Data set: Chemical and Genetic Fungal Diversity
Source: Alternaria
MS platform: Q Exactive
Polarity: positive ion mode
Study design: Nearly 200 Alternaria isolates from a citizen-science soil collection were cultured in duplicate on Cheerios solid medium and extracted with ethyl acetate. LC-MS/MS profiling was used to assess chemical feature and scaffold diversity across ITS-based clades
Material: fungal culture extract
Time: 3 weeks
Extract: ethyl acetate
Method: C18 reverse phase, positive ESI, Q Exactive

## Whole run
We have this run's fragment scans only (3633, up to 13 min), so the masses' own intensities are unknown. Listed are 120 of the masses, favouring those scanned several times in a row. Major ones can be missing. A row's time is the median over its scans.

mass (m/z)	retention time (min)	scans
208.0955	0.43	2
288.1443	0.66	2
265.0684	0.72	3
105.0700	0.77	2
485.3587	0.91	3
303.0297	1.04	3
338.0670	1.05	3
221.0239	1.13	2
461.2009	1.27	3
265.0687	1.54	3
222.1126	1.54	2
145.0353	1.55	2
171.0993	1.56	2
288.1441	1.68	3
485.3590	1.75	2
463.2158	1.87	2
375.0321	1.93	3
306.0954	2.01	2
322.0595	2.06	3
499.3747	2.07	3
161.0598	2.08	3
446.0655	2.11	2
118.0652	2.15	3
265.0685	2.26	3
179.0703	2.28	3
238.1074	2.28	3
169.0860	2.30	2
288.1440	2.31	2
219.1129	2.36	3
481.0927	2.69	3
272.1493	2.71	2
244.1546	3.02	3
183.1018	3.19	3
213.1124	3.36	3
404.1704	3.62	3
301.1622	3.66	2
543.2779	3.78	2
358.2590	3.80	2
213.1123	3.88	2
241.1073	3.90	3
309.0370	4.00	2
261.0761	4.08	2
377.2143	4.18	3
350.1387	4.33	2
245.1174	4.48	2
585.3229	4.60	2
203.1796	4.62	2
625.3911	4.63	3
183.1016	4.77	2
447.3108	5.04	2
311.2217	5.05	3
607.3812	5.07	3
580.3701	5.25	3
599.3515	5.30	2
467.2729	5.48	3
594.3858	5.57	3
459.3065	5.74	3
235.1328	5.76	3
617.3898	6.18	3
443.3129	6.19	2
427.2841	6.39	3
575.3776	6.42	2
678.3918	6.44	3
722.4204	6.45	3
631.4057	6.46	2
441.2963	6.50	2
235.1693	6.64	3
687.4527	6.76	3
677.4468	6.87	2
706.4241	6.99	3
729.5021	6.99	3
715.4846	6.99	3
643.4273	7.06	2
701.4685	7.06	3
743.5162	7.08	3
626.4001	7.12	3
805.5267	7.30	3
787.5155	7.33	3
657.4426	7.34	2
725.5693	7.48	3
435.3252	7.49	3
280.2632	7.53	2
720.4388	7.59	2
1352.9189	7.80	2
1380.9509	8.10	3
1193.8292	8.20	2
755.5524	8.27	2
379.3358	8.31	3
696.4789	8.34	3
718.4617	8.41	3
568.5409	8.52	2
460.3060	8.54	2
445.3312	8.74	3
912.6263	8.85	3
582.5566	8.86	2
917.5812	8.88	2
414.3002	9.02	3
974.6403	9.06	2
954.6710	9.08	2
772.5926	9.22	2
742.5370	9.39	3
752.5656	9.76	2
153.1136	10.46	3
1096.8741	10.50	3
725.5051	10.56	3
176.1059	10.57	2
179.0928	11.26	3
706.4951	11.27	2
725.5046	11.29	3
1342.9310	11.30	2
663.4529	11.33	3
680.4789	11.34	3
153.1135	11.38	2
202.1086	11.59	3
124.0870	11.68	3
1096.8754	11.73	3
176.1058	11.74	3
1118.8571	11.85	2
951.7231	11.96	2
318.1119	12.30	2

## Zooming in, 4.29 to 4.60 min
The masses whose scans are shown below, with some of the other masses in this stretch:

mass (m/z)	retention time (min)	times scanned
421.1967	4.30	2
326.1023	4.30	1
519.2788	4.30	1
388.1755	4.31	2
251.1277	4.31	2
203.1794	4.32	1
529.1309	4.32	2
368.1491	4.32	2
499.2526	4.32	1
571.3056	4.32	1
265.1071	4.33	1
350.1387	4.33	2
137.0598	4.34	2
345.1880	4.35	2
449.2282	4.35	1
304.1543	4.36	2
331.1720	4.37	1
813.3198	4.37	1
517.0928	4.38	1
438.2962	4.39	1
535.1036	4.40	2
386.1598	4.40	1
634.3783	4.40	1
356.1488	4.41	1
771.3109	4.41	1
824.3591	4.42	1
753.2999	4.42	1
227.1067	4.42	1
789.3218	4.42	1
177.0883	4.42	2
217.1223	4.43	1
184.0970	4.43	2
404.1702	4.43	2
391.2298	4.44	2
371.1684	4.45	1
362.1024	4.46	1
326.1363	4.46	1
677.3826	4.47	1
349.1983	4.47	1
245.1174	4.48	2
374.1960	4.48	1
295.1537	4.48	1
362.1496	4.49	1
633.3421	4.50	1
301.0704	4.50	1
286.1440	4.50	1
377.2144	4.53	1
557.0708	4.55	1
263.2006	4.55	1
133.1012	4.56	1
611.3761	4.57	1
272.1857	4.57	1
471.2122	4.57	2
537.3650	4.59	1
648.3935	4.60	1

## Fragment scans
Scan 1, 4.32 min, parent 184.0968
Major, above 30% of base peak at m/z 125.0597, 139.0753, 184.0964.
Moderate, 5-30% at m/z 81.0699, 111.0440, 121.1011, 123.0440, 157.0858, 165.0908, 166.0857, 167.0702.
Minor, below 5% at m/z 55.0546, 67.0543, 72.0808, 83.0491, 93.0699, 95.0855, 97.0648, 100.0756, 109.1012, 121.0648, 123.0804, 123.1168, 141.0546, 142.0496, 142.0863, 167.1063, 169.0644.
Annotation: The ion is C9H14NO3+.
Fragment ions: 55.0546 = C4H7+; 67.0543 = C5H7+; 72.0808 = C4H10N+; 81.0699 = C6H9+; 83.0491 = C5H7O+; 93.0699 = C7H9+ (loss of C2H5NO3); 95.0855 = C7H11+ (loss of C2H3NO3); 97.0648 = C6H9O+ (loss of C3H5NO2); 100.0756 = C5H10NO+ (loss of C4H4O2); 109.1012 = C8H13+ (loss of CHNO3); 111.0440 = C6H7O2+ (loss of C3H7NO); 121.0648 = C8H9O+ (loss of CH5NO2); 123.0440 = C7H7O2+ (loss of C2H7NO); 123.0804 = C8H11O+ (loss of CH3NO2); 125.0597 = C7H9O2+ (loss of C2H5NO); 139.0753 = C8H11O2+ (loss of CH3NO); 141.0546 = C7H9O3+ (loss of C2H5N); 142.0496 = C6H8NO3+ (loss of C3H6); 142.0863 = C7H12NO2+ (loss of C2H2O); 157.0858 = C8H13O3+ (loss of HCN); 166.0857 = C9H12NO2+ (loss of H2O); 167.0702 = C9H11O3+ (loss of NH3); 184.0964 = C9H14NO3+ precursor

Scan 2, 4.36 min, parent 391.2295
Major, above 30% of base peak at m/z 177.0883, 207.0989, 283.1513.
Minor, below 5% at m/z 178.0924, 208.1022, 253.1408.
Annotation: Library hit: Hexa(methoxymethyl)melamine; C15H30N6O6; [M+H]+; COCN(COC)c1nc(N(COC)COC)nc(N(COC)COC)n1. Compound class: Organic nitrogen compounds > Organonitrogen compounds.
Fragment ions: 177.0883 = C7H9N6+; 207.0989 = C8H11N6O+

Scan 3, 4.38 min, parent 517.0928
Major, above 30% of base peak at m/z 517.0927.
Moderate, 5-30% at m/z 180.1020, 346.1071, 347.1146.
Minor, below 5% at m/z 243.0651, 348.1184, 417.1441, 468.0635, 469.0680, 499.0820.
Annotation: Formula C18H19Cl2FN8O5 ([M+H]+), rings plus double bonds: 12. No structure assigned.
Fragment ions: 417.1441 = C17H18FN8O4+ (loss of CH2Cl2O); 468.0635 = C17H15Cl2FN8O3+•; 499.0820 = C18H18Cl2FN8O4+ (loss of H2O); 517.0927 = C18H20Cl2FN8O5+ precursor

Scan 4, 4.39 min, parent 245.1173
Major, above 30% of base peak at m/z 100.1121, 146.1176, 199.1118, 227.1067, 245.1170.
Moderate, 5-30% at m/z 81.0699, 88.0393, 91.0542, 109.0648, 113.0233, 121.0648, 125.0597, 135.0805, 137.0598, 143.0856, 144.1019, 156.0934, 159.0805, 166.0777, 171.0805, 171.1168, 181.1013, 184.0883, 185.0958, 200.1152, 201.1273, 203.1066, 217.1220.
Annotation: The ion is C15H17O3+.
Fragment ions: 81.0699 = C6H9+; 91.0542 = C7H7+; 109.0648 = C7H9O+; 113.0233 = C5H5O3+; 121.0648 = C8H9O+; 125.0597 = C7H9O2+; 135.0805 = C9H11O+; 137.0598 = C8H9O2+; 143.0856 = C11H11+; 159.0805 = C11H11O+ (loss of C4H6O2); 171.0805 = C12H11O+ (loss of C3H6O2); 171.1168 = C13H15+ (loss of C2H2O3); 181.1013 = C14H13+ (loss of CH2O2 + H2O); 184.0883 = C13H12O+•; 185.0958 = C13H13O+ (loss of C2H4O2); 199.1118 = C14H15O+ (loss of CH2O2); 201.1273 = C14H17O+ (loss of CO2); 203.1066 = C13H15O2+ (loss of C2H2O); 217.1220 = C14H17O2+ (loss of CO); 227.1067 = C15H15O2+ (loss of H2O); 245.1170 = C15H17O3+ precursor

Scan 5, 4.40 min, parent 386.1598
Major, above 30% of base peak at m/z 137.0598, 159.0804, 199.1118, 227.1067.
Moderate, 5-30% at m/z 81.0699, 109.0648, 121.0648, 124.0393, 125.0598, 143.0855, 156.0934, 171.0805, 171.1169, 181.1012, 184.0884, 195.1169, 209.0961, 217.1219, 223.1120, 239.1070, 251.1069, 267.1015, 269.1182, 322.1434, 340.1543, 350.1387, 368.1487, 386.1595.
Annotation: Ion C21H24NO6+, likely [M+H]+ of C21H23NO6; structure open.
Fragment ions: 81.0699 = C6H9+; 109.0648 = C7H9O+; 121.0648 = C8H9O+; 124.0393 = C6H6NO2+; 125.0598 = C7H9O2+; 137.0598 = C8H9O2+; 143.0855 = C11H11+; 156.0934 = C12H12+•; 159.0804 = C11H11O+; 171.0805 = C12H11O+; 171.1169 = C13H15+; 181.1012 = C14H13+; 184.0884 = C13H12O+•; 195.1169 = C15H15+; 199.1118 = C14H15O+; 209.0961 = C15H13O+; 217.1219 = C14H17O2+; 223.1120 = C16H15O+; 227.1067 = C15H15O2+; 239.1070 = C16H15O2+; 251.1069 = C17H15O2+; 267.1015 = C17H15O3+; 269.1182 = C17H17O3+; 322.1434 = C20H20NO3+ (loss of CH2O2 + H2O); 340.1543 = C20H22NO4+ (loss of CH2O2); 350.1387 = C21H20NO4+ (loss of 2 H2O); 368.1487 = C21H22NO5+ (loss of H2O); 386.1595 = C21H24NO6+ precursor

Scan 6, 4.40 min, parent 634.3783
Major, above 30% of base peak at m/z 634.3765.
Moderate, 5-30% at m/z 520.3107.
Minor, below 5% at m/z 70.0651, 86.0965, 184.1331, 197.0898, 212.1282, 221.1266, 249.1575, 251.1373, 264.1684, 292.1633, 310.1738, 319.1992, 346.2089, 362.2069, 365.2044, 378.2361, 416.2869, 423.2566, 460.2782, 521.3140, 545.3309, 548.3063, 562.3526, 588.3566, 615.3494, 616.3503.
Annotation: Ion C30H53N5NaO8+, likely [M+Na]+ of C30H53N5O8; structure open. Likely class: Peptidomimetics.
Fragment ions: 70.0651 = C4H8N+; 86.0965 = C5H12N+; 184.1331 = C10H18NO2+; 197.0898 = C7H14N2NaO3+; 212.1282 = C11H18NO3+; 221.1266 = C10H18N2NaO2+; 249.1575 = C12H22N2NaO2+; 251.1373 = C11H20N2NaO3+; 264.1684 = C12H23N3NaO2+; 292.1633 = C13H23N3NaO3+; 310.1738 = C13H25N3NaO4+; 319.1992 = C16H28N2NaO3+; 362.2069 = C19H28N3O4+; 423.2566 = C19H36N4NaO5+; 545.3309 = C27H46N4NaO6+ (loss of C3H7NO2); 634.3765 = C30H53N5NaO8+ precursor

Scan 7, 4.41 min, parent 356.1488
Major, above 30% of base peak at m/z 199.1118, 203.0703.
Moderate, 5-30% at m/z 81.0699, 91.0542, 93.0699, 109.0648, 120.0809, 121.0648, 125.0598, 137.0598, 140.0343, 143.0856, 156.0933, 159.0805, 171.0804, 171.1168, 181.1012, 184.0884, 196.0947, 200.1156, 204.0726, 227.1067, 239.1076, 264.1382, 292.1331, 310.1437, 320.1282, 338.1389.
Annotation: The ion is C20H22NO5+.
Fragment ions: 81.0699 = C6H9+; 91.0542 = C7H7+; 93.0699 = C7H9+; 109.0648 = C7H9O+; 120.0809 = C8H10N+; 121.0648 = C8H9O+; 125.0598 = C7H9O2+; 137.0598 = C8H9O2+; 140.0343 = C6H6NO3+; 143.0856 = C11H11+; 156.0933 = C12H12+•; 159.0805 = C11H11O+; 171.0804 = C12H11O+; 171.1168 = C13H15+; 181.1012 = C14H13+; 184.0884 = C13H12O+•; 199.1118 = C14H15O+; 203.0703 = C12H11O3+; 227.1067 = C15H15O2+; 239.1076 = C16H15O2+; 264.1382 = C18H18NO+ (loss of C2H4O4); 292.1331 = C19H18NO2+ (loss of CH2O2 + H2O); 310.1437 = C19H20NO3+ (loss of CH2O2); 320.1282 = C20H18NO3+ (loss of 2 H2O); 338.1389 = C20H20NO4+ (loss of H2O)

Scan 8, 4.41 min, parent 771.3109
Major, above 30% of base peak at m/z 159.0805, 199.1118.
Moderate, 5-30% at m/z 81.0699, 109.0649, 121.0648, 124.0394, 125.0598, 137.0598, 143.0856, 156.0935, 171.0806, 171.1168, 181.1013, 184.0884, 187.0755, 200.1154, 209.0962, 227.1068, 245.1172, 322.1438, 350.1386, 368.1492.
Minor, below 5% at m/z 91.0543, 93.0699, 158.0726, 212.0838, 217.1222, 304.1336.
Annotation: Appears at about the same time as scan 5, and together they fit one molecule, C21H23NO6, as [M+H]+ there and [2M+H]+ here. Without that clue: By mass alone: 171.1168 C13H15+, 143.0856 C11H11+, 125.0598 C7H9O2+, 124.0394 C6H6NO2+, 121.0648 C8H9O+, 109.0649 C7H9O+, 81.0699 C6H9+. No formula scored well. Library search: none.

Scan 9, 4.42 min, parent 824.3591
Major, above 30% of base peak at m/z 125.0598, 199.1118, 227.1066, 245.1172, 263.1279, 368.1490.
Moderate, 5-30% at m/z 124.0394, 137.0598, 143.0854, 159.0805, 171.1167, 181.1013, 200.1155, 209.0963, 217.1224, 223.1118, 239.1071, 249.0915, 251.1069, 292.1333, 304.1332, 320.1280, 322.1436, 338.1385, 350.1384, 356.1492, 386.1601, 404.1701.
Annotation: By mass alone: 171.1167 C13H15+, 143.0854 C11H11+, 125.0598 C7H9O2+, 124.0394 C6H6NO2+. No formula scored well. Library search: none.

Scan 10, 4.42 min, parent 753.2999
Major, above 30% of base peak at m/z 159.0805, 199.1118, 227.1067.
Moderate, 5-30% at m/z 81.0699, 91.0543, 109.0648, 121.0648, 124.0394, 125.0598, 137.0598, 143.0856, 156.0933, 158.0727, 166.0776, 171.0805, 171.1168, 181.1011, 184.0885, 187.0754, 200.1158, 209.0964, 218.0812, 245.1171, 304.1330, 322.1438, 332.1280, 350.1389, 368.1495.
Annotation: By mass alone: 171.1168 C13H15+, 143.0856 C11H11+, 125.0598 C7H9O2+, 124.0394 C6H6NO2+, 121.0648 C8H9O+, 109.0648 C7H9O+, 91.0543 C7H7+, 81.0699 C6H9+. No formula scored well. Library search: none.

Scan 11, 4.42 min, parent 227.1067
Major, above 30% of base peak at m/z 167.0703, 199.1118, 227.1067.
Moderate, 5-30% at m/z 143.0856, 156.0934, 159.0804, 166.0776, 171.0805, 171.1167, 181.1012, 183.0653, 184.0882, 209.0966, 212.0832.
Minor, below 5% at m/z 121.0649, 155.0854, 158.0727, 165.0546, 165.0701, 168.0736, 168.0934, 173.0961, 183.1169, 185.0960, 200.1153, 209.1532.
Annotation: The ion is C15H15O2+.
Fragment ions: 143.0856 = C11H11+ (loss of C4H4O2); 155.0854 = C12H11+ (loss of C3H4O2); 159.0804 = C11H11O+ (loss of C4H4O); 171.0805 = C12H11O+ (loss of C3H4O); 171.1167 = C13H15+ (loss of C2O2); 173.0961 = C12H13O+ (loss of C3H2O); 181.1012 = C14H13+ (loss of CH2O2); 184.0882 = C13H12O+•; 185.0960 = C13H13O+ (loss of C2H2O); 199.1118 = C14H15O+ (loss of CO); 209.0966 = C15H13O+ (loss of H2O); 212.0832 = C14H12O2+•; 227.1067 = C15H15O2+ precursor

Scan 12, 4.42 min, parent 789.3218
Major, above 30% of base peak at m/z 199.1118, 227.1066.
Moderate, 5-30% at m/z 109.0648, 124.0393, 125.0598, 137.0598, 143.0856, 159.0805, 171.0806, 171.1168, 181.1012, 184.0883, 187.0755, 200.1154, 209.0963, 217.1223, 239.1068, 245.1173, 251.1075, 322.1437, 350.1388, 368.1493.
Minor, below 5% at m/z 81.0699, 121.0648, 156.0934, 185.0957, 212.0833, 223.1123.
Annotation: By mass alone: 171.1168 C13H15+, 143.0856 C11H11+, 125.0598 C7H9O2+, 124.0393 C6H6NO2+, 109.0648 C7H9O+. No formula scored well. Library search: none.

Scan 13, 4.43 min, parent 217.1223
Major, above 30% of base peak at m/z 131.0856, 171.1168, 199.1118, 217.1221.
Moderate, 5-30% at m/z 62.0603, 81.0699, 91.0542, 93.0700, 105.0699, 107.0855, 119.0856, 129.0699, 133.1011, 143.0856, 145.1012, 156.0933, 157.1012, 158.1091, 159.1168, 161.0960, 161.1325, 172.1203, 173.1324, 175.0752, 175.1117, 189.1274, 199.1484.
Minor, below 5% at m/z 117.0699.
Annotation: The ion is C14H17O2+.
Fragment ions: 81.0699 = C6H9+; 91.0542 = C7H7+; 93.0700 = C7H9+; 105.0699 = C8H9+; 107.0855 = C8H11+; 117.0699 = C9H9+; 119.0856 = C9H11+ (loss of C5H6O2); 129.0699 = C10H9+ (loss of C4H8O2); 131.0856 = C10H11+ (loss of C4H6O2); 133.1011 = C10H13+ (loss of C4H4O2); 143.0856 = C11H11+ (loss of C3H6O2); 145.1012 = C11H13+ (loss of C3H4O2); 156.0933 = C12H12+•; 157.1012 = C12H13+ (loss of C2H4O2); 159.1168 = C12H15+ (loss of C2H2O2); 161.0960 = C11H13O+ (loss of C3H4O); 161.1325 = C12H17+ (loss of C2O2); 171.1168 = C13H15+ (loss of CH2O2); 173.1324 = C13H17+ (loss of CO2); 175.0752 = C11H11O2+ (loss of C3H6); 175.1117 = C12H15O+ (loss of C2H2O); 189.1274 = C13H17O+ (loss of CO); 199.1118 = C14H15O+ (loss of H2O); 217.1221 = C14H17O2+ precursor

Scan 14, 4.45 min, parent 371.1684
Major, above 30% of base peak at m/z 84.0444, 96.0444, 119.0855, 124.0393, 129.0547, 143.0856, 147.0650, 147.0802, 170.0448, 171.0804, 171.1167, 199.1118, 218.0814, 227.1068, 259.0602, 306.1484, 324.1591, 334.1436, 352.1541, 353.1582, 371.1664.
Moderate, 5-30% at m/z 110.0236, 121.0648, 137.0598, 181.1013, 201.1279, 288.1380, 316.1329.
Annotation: Losses from the precursor: H2O to 353.1582. By mass alone: 171.1167 C13H15+, 143.0856 C11H11+, 129.0547 C6H9O3+, 124.0393 C6H6NO2+, 121.0648 C8H9O+, 119.0855 C9H11+, 110.0236 C5H4NO2+, 96.0444 C5H6NO+, 84.0444 C4H6NO+. Possible markers: 84.0444 (glutamate or glutamine fragment). No formula scored well. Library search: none.

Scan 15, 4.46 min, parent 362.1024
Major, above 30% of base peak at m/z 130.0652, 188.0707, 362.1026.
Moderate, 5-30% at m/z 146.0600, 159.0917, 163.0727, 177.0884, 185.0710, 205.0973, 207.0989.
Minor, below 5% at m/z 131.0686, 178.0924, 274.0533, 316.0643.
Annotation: By mass alone: 159.0917 C10H11N2+, 130.0652 C9H8N+. Possible markers: 130.0652 (indole methylene). No formula scored well. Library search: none.

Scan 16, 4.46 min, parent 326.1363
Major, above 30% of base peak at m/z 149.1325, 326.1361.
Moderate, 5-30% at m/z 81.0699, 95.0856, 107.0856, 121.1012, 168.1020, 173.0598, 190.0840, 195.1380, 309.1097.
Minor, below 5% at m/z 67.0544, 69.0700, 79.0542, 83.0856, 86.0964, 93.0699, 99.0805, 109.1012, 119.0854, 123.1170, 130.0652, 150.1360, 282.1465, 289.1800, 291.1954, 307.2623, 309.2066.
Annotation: Ion C17H21NNaO4+, likely [M+Na]+ of C17H21NO4; structure open.
Fragment ions: 67.0544 = C5H7+; 69.0700 = C5H9+; 79.0542 = C6H7+; 81.0699 = C6H9+; 83.0856 = C6H11+; 86.0964 = C5H12N+; 93.0699 = C7H9+; 95.0856 = C7H11+; 99.0805 = C6H11O+; 107.0856 = C8H11+; 109.1012 = C8H13+; 119.0854 = C9H11+; 121.1012 = C9H13+; 123.1170 = C9H15+; 130.0652 = C9H8N+; 149.1325 = C11H17+; 168.1020 = C9H14NO2+; 173.0598 = C11H9O2+; 190.0840 = C9H13NNaO2+; 195.1380 = C12H19O2+; 282.1465 = C16H21NNaO2+ (loss of CO2); 309.1097 = C17H18NaO4+ (loss of NH3); 326.1361 = C17H21NNaO4+ precursor

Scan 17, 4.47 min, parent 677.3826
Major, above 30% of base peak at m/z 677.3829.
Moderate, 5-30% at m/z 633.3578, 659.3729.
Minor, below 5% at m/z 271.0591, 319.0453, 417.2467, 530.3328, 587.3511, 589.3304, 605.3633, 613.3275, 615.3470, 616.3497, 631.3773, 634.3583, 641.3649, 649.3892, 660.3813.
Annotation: Losses from the precursor: H2O to 659.3729, CO to 649.3892, CH2O2 to 631.3773. No formula scored well. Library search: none.

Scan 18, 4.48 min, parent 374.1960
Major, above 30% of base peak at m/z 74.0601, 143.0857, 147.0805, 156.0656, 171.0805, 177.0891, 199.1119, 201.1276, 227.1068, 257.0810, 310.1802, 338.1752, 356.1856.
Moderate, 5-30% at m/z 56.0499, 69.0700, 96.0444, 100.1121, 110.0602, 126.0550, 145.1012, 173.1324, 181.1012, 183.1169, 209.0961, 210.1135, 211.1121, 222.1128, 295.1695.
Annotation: Ion C21H28NO5+, likely [M+H]+ of C21H27NO5; structure open.
Fragment ions: 56.0499 = C3H6N+; 69.0700 = C5H9+; 74.0601 = C3H8NO+; 96.0444 = C5H6NO+; 100.1121 = C6H14N+; 110.0602 = C6H8NO+; 126.0550 = C6H8NO2+; 143.0857 = C11H11+; 145.1012 = C11H13+; 147.0805 = C10H11O+; 156.0656 = C7H10NO3+; 171.0805 = C12H11O+; 173.1324 = C13H17+; 181.1012 = C14H13+; 183.1169 = C14H15+; 199.1119 = C14H15O+; 201.1276 = C14H17O+; 209.0961 = C15H13O+; 211.1121 = C15H15O+; 222.1128 = C12H16NO3+; 227.1068 = C15H15O2+; 257.0810 = C15H13O4+; 295.1695 = C20H23O2+ (loss of CH5NO3); 310.1802 = C20H24NO2+ (loss of CH2O2 + H2O); 338.1752 = C21H24NO3+ (loss of 2 H2O); 356.1856 = C21H26NO4+ (loss of H2O)

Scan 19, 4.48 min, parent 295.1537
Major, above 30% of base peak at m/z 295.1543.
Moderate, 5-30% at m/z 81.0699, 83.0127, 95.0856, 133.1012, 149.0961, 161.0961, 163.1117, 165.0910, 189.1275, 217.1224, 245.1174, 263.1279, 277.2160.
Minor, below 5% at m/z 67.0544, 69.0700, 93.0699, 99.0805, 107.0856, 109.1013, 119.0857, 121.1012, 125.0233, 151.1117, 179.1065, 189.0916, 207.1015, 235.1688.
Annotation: The ion is C16H23O5+.
Fragment ions: 67.0544 = C5H7+; 69.0700 = C5H9+; 81.0699 = C6H9+; 83.0127 = C4H3O2+; 93.0699 = C7H9+; 95.0856 = C7H11+; 99.0805 = C6H11O+; 107.0856 = C8H11+; 109.1013 = C8H13+; 119.0857 = C9H11+; 121.1012 = C9H13+; 125.0233 = C6H5O3+; 133.1012 = C10H13+; 149.0961 = C10H13O+; 151.1117 = C10H15O+; 161.0961 = C11H13O+; 163.1117 = C11H15O+; 165.0910 = C10H13O2+; 179.1065 = C11H15O2+; 189.0916 = C12H13O2+; 189.1275 = C13H17O+; 207.1015 = C12H15O3+ (loss of C4H8O2); 217.1224 = C14H17O2+ (loss of C2H6O3); 245.1174 = C15H17O3+; 263.1279 = C15H19O4+ (loss of CH4O); 295.1543 = C16H23O5+ precursor

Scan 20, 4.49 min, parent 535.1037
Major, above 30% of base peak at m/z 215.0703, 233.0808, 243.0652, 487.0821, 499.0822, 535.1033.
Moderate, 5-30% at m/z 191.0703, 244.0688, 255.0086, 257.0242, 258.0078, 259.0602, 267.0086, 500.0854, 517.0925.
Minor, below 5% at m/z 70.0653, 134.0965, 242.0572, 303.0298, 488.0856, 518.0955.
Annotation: Losses from the precursor: H2O to 517.0925, 2 H2O to 499.0822. No formula scored well. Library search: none.

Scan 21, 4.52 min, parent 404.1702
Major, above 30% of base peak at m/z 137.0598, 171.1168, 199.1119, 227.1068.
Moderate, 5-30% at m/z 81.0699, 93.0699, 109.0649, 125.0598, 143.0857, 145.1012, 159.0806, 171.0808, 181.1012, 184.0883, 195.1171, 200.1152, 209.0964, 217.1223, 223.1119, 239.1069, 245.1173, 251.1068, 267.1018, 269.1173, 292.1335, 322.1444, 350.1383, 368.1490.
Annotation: Ion C21H26NO7+, likely [M+H]+ of C21H25NO7; structure open.
Fragment ions: 81.0699 = C6H9+; 93.0699 = C7H9+; 109.0649 = C7H9O+; 125.0598 = C7H9O2+; 137.0598 = C8H9O2+; 143.0857 = C11H11+; 145.1012 = C11H13+; 159.0806 = C11H11O+; 171.0808 = C12H11O+; 171.1168 = C13H15+; 181.1012 = C14H13+; 184.0883 = C13H12O+•; 195.1171 = C15H15+; 199.1119 = C14H15O+; 209.0964 = C15H13O+; 217.1223 = C14H17O2+; 223.1119 = C16H15O+; 227.1068 = C15H15O2+; 239.1069 = C16H15O2+; 245.1173 = C15H17O3+; 251.1068 = C17H15O2+; 267.1018 = C17H15O3+; 269.1173 = C17H17O3+; 292.1335 = C19H18NO2+; 322.1444 = C20H20NO3+; 350.1383 = C21H20NO4+ (loss of 3 H2O); 368.1490 = C21H22NO5+ (loss of 2 H2O)

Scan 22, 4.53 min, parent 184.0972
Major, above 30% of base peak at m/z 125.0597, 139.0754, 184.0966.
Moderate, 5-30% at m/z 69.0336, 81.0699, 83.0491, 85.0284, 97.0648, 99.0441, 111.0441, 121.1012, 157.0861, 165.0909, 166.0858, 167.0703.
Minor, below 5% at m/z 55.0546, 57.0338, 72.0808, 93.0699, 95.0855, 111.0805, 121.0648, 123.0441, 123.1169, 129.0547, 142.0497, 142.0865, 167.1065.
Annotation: The ion is C9H14NO3+.
Fragment ions: 55.0546 = C4H7+; 57.0338 = C3H5O+; 69.0336 = C4H5O+; 72.0808 = C4H10N+; 81.0699 = C6H9+; 83.0491 = C5H7O+; 85.0284 = C4H5O2+ (loss of C5H9NO); 93.0699 = C7H9+ (loss of C2H5NO3); 95.0855 = C7H11+ (loss of C2H3NO3); 97.0648 = C6H9O+ (loss of C3H5NO2); 99.0441 = C5H7O2+ (loss of C4H7NO); 111.0441 = C6H7O2+ (loss of C3H7NO); 111.0805 = C7H11O+ (loss of C2H3NO2); 121.0648 = C8H9O+ (loss of CH5NO2); 123.0441 = C7H7O2+ (loss of C2H7NO); 125.0597 = C7H9O2+ (loss of C2H5NO); 129.0547 = C6H9O3+ (loss of C3H5N); 139.0754 = C8H11O2+ (loss of CH3NO); 142.0497 = C6H8NO3+ (loss of C3H6); 142.0865 = C7H12NO2+ (loss of C2H2O); 157.0861 = C8H13O3+ (loss of HCN); 166.0858 = C9H12NO2+ (loss of H2O); 167.0703 = C9H11O3+ (loss of NH3); 184.0966 = C9H14NO3+ precursor

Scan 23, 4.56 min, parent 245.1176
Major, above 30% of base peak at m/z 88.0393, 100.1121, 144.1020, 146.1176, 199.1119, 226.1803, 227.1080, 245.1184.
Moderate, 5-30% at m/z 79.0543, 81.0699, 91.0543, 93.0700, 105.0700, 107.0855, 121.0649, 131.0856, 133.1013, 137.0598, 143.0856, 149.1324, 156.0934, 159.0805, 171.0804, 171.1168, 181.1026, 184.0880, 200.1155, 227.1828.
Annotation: Ion C15H17O3+, likely [M+H]+ of C15H16O3; structure open.

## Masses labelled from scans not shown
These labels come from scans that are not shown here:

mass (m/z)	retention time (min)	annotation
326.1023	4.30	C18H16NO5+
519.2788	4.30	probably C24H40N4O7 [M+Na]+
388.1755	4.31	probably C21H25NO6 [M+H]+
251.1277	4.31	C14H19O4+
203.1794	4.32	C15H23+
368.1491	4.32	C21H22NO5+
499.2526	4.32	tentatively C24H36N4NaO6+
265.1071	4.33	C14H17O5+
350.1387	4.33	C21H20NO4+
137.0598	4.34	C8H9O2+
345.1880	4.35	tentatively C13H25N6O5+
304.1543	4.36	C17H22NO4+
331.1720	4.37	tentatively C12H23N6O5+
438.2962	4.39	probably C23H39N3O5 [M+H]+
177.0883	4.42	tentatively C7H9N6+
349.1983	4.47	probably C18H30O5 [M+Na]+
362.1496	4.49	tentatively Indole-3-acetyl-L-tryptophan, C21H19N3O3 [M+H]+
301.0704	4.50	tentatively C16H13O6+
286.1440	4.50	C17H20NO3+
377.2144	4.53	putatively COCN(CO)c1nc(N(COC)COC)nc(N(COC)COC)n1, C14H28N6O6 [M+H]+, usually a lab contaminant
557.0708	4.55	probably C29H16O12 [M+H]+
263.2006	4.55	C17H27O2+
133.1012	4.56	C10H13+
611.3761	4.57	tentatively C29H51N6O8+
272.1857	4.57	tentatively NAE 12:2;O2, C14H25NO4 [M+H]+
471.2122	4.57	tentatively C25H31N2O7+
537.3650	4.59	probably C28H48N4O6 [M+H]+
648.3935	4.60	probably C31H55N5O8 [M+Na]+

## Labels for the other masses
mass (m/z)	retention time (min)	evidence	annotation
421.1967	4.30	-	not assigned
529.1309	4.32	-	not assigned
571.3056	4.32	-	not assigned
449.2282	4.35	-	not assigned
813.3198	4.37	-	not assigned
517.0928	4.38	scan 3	probably C18H19Cl2FN8O5 [M+H]+
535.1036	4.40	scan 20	not assigned
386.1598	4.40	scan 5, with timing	probably [M+H-H2O]+ of the molecule that gives 404.1702 (C21H25NO7)
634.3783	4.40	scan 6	probably C30H53N5O8 [M+Na]+
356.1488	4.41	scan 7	C20H22NO5+
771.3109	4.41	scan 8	not assigned
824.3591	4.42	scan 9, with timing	probably [2M+NH4]+ of the molecule that gives 404.1702 (C21H25NO7)
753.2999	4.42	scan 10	not assigned
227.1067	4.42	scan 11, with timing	probably [M+H-H2O]+ of the molecule that gives 245.1174 (C15H16O3)
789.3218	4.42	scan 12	not assigned
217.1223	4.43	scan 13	C14H17O2+
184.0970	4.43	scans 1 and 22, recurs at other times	C9H14NO3+ (perhaps background, or a peak's tail)
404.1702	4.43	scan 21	probably C21H25NO7 [M+H]+
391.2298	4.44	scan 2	putatively Hexa(methoxymethyl)melamine, C15H30N6O6 [M+H]+, usually a lab contaminant
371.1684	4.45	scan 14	not assigned
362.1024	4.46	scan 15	not assigned
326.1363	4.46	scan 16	probably C17H21NO4 [M+Na]+
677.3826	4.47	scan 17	not assigned
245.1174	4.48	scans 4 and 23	probably C15H16O3 [M+H]+
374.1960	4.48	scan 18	probably C21H27NO5 [M+H]+
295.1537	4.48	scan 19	C16H23O5+
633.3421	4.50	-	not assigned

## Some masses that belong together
- At 4.43 min, 3 masses probably come from one molecule, C21H25NO7: 404.1702 [M+H]+, 386.1598 [M+H-H2O]+ and 824.3591 [2M+NH4]+.
- At 4.48 min, 2 masses probably come from one molecule, C15H16O3: 245.1174 [M+H]+ and 227.1067 [M+H-H2O]+.